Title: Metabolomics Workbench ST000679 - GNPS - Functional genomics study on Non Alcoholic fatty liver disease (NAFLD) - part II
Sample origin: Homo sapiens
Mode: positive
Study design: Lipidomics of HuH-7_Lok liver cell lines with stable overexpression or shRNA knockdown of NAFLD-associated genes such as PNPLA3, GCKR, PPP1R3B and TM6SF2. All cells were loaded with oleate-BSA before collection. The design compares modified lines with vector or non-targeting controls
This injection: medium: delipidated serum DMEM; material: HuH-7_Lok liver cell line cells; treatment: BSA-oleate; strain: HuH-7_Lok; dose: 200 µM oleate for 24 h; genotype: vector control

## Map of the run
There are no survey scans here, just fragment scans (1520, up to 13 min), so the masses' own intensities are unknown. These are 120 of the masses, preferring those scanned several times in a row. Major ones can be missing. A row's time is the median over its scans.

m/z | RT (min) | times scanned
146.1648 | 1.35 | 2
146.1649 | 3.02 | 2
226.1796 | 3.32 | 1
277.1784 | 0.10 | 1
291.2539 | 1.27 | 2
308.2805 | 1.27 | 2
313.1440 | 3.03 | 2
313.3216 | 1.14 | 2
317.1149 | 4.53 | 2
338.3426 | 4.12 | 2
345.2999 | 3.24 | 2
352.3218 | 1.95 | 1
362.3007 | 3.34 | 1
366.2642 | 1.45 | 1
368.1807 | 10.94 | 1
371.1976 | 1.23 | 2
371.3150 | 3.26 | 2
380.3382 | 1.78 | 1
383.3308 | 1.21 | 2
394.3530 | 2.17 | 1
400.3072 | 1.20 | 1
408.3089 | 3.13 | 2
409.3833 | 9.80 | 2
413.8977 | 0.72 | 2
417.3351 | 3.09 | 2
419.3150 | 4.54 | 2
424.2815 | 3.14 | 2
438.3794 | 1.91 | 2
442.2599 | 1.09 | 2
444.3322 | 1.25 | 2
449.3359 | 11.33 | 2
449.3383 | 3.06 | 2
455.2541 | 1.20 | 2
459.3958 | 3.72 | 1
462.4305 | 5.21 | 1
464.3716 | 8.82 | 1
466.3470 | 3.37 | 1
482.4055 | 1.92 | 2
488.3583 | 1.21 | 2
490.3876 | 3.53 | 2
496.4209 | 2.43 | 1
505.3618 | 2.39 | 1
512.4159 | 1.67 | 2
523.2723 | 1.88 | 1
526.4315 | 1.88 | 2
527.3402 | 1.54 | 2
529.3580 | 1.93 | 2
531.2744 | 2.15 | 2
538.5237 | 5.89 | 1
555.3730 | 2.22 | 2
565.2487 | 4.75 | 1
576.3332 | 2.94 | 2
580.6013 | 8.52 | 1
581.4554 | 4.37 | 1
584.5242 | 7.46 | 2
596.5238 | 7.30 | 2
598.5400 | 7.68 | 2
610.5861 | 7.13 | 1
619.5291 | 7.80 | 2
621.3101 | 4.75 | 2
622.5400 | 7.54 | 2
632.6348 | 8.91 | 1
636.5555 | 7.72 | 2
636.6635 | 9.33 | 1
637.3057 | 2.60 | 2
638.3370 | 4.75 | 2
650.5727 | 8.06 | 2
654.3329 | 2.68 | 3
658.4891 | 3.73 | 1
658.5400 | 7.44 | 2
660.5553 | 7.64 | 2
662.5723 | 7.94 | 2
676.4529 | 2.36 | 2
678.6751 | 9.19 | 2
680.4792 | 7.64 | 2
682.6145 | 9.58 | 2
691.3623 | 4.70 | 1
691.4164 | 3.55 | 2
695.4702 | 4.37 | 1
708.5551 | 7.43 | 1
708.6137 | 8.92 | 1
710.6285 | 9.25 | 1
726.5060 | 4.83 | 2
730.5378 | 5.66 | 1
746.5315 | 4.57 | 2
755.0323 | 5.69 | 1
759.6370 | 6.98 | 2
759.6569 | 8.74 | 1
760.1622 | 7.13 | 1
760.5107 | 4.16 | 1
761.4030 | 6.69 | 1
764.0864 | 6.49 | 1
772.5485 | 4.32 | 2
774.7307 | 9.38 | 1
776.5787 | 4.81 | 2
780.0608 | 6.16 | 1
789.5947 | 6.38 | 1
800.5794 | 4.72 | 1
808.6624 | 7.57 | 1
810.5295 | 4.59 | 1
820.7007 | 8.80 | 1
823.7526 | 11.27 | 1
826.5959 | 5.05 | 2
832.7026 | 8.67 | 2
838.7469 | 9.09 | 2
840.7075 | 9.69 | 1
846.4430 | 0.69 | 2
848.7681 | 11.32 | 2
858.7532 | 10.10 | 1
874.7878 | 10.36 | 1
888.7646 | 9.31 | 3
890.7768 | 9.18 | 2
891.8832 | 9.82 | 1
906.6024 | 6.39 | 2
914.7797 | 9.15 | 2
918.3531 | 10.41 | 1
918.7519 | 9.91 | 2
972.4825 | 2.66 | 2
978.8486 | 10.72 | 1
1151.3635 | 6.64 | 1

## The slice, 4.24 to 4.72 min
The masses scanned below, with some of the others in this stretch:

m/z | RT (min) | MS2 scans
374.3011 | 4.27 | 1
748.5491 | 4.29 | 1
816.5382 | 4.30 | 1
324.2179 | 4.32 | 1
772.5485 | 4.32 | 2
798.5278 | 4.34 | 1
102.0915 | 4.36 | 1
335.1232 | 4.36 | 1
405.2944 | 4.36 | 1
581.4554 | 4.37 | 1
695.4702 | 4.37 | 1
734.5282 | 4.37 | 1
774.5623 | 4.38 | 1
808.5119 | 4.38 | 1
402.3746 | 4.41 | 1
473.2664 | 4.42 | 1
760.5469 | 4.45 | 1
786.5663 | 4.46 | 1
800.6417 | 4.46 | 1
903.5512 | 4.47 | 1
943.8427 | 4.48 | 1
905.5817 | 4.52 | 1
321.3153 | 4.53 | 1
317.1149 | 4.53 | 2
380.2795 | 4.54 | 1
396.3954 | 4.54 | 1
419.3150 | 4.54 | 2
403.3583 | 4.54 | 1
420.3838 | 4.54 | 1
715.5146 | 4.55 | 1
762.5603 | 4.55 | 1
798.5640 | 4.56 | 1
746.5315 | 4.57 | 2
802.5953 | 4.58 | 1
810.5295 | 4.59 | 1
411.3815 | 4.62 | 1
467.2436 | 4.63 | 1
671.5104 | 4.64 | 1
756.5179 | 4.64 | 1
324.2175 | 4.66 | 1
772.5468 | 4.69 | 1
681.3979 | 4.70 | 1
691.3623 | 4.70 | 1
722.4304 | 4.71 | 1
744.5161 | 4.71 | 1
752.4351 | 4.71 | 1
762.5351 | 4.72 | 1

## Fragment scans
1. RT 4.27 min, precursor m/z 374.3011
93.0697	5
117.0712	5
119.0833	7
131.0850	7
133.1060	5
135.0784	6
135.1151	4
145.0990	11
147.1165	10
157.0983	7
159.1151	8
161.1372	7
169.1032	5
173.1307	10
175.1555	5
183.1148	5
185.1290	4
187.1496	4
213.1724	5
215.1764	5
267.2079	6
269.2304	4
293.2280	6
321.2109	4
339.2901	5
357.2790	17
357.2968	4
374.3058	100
Fragments with one fitting formula: 147.1165 C11H15+, 131.0850 C10H11+, 93.0697 C7H9+.

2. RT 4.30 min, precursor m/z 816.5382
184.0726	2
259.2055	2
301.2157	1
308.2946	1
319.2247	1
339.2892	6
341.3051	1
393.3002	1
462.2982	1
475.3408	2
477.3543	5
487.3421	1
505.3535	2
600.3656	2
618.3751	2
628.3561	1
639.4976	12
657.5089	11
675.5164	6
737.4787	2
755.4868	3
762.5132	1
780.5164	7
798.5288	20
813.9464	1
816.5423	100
Tentative composition C43H79NO11P+. Confidence 0.60.
Annotated peaks:
816.5423 precursor
798.5288 C43H77NO10P+
780.5164 C43H75NO9P+
755.4868 C41H72O10P+
675.5164 C41H71O7+
618.3751 C31H57NO9P+
600.3656 C31H55NO8P+
505.3535 C30H49O6+
477.3543 C29H49O5+
475.3408 C29H47O5+
462.2982 C23H45NO6P+
393.3002 C24H41O4+
339.2892 C21H39O3+
319.2247 C20H31O3+
308.2946 C20H38NO+
301.2157 C20H29O2+
259.2055 C18H27O+
184.0726 C5H15NO4P+

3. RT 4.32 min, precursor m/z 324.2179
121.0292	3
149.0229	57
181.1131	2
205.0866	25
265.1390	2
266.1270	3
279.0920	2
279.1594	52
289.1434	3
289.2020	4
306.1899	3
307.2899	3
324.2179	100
The ion is C18H30NO4+. A better scan would help confirm this. Confidence 0.95.
Annotated peaks:
324.2179 precursor
279.1594 C16H23O4+
149.0229 C8H5O3+
121.0292 C7H5O2+

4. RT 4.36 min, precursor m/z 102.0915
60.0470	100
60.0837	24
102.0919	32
Tentative composition C5H12NO+.

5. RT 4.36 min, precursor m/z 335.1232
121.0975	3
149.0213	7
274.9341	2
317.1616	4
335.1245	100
Tentative composition C19H20NaO4+. Another ion of the same compound would help confirm this.

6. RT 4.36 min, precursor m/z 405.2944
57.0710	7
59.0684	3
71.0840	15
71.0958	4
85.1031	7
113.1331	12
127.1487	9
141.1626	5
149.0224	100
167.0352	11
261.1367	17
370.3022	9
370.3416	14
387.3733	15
Fragments with one fitting formula: 127.1487 C9H19+, 113.1331 C8H17+.

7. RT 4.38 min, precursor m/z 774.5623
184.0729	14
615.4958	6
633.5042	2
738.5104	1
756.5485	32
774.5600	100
Tentative composition C42H81NO9P+.

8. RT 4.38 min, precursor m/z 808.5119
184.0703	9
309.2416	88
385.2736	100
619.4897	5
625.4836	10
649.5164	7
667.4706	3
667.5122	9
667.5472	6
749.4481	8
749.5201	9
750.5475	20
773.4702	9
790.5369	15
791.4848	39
Tentative composition C44H75NO10P+.
Annotated peaks:
791.4848 C44H72O10P+
773.4702 C44H70O9P+
649.5164 C43H69O4+
619.4897 C38H67O6+
309.2416 C19H33O3+

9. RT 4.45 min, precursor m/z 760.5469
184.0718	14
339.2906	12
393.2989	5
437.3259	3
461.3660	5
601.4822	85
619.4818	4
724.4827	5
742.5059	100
Tentative composition C41H79NO9P+. A better scan would help confirm this. Confidence 0.75.
Annotated peaks:
601.4822 C38H65O5+
393.2989 C24H41O4+
339.2906 C21H39O3+

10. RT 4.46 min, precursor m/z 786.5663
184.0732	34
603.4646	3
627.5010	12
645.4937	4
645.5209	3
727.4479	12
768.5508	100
Tentative composition C43H81NO9P+.
Annotated peaks:
768.5508 C43H79NO8P+
627.5010 C40H67O5+
184.0732 C5H15NO4P+

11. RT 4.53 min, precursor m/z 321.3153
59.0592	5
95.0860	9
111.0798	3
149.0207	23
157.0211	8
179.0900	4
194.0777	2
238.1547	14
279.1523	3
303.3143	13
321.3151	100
Tentative composition C22H41O+. Another ion of the same compound would help confirm this.

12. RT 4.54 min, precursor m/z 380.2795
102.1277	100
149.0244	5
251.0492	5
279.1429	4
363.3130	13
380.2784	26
Fragments with one fitting formula: 102.1277 C6H16N+. Formula candidates: C22H38NO4+ 0.18.

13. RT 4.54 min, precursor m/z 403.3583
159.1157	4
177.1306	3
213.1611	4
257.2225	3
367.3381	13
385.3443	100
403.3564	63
Likely formula C27H46O2 ([M+H]+, ion C27H47O2+). Confidence 0.82.
Annotated peaks:
403.3564 precursor
385.3443 C27H45O+
367.3381 C27H43+

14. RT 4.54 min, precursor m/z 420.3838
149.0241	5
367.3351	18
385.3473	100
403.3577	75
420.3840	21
Appears at about the same time as scan 13, and together they fit one molecule, C27H46O2, as [M+H]+ there and [M+NH4]+ here. Tentatively CC(C)CCCC(C)C1CCC2C3CC4OC45CC(O)CCC5(C)C3CCC12C or a related isomer (C27H46O2, [M+NH4]+). Confidence 0.62.
Annotated peaks:
420.3840 precursor
403.3577 C27H47O2+
385.3473 C27H45O+
367.3351 C27H43+

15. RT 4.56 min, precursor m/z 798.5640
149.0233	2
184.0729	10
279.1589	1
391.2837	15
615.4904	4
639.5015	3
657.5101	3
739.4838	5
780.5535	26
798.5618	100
Likely formula C44H80NO9P ([M+H]+, ion C44H81NO9P+). Confidence 0.88.
Annotated peaks:
798.5618 precursor
780.5535 C44H79NO8P+
639.5015 C41H67O5+
615.4904 C39H68O3P+
391.2837 C24H39O4+
279.1589 C16H23O4+
184.0729 C5H15NO4P+
149.0233 C8H5O3+

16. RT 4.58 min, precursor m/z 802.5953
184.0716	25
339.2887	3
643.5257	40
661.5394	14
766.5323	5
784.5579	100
Tentative composition C44H85NO9P+. Confidence 0.78. Likely class: Glycerophospholipids. A better scan would help confirm this.
Annotated peaks:
784.5579 C44H81O9P+•
661.5394 C41H73O6+
643.5257 C41H71O5+

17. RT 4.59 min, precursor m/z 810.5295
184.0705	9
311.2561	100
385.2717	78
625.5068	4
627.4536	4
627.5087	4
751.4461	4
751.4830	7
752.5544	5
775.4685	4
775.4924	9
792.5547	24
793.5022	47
Likely formula C44H73O10P ([M+NH4]+, ion C44H77NO10P+). Confidence 0.95.
Annotated peaks:
793.5022 C44H74O10P+
775.4924 C44H72O9P+
627.5087 C37H72O5P+
311.2561 C19H35O3+

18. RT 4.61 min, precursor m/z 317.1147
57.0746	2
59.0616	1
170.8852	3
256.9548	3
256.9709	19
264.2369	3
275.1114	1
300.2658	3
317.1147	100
Tentative composition C16H22KO4+. Another ion of the same compound would help confirm this.

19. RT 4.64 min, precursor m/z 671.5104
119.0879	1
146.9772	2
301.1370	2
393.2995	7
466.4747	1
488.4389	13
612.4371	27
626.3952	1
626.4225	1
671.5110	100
Probably SM 30:0;O2, C35H73N2O6P, as [M+Na]+. Confidence 0.84.
Annotated peaks:
671.5110 precursor
612.4371 C32H64NNaO6P+

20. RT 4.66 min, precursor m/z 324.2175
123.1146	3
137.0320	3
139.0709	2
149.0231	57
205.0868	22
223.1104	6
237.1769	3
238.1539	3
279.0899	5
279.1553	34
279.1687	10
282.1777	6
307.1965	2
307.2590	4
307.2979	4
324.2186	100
Tentative composition C18H30NO4+. A better scan would help confirm this.

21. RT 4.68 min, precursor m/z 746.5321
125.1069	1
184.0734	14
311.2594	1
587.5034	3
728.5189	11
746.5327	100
A weak lead: PC 32:2;O, C40H76NO9P, [M+H]+. Confidence 0.69.
Annotated peaks:
746.5327 precursor
728.5189 C40H75NO8P+
587.5034 C38H67O4+
184.0734 C5H15NO4P+

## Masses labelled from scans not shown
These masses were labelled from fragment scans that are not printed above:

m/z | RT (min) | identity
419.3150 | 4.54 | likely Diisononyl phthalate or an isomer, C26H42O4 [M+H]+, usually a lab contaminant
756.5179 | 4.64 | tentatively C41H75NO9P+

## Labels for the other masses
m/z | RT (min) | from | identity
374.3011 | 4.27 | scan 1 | no label
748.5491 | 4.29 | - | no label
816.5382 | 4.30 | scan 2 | tentatively C43H79NO11P+
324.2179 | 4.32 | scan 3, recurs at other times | probably C18H30NO4+ (perhaps background, or a peak's tail)
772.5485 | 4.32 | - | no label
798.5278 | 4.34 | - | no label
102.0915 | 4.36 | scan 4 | tentatively C5H12NO+
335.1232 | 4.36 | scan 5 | tentatively C19H20NaO4+
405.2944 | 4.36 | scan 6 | no label
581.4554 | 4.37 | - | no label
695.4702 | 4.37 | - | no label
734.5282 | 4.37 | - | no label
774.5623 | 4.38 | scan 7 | tentatively C42H81NO9P+
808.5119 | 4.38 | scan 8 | tentatively C44H75NO10P+
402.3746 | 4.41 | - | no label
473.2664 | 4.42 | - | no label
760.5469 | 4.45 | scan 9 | tentatively C41H79NO9P+
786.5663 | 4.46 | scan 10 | tentatively C43H81NO9P+
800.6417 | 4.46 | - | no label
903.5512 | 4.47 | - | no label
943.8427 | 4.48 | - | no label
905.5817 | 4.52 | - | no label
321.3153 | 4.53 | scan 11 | tentatively C22H41O+
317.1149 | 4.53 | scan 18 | tentatively C16H22KO4+
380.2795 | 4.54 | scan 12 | no label
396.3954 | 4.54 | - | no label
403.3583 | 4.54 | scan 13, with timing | probably [M+H]+ of the molecule that gives 420.3838 (C27H46O2)
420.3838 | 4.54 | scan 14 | tentatively CC(C)CCCC(C)C1CCC2C3CC4OC45CC(O)CCC5(C)C3CCC12C or an isomer, C27H46O2 [M+NH4]+
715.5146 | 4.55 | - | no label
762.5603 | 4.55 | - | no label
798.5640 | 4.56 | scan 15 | probably C44H80NO9P [M+H]+
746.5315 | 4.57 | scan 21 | tentatively PC 32:2;O, C40H76NO9P [M+H]+
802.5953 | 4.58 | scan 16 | tentatively C44H85NO9P+
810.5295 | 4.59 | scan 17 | probably C44H73O10P [M+NH4]+
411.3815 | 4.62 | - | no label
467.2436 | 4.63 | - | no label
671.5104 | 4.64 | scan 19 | likely SM 30:0;O2, C35H73N2O6P [M+Na]+
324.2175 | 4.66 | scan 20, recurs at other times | tentatively C18H30NO4+ (perhaps background, or a peak's tail)
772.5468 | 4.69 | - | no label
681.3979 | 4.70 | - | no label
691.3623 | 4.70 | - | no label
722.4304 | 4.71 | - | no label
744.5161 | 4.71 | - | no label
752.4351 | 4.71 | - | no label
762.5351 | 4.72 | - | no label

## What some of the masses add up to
- At 4.54 min, 2 masses probably come from one molecule, tentatively CC(C)CCCC(C)C1CCC2C3CC4OC45CC(O)CCC5(C)C3CCC12C or an isomer (C27H46O2): 420.3838 [M+NH4]+ and 403.3583 [M+H]+.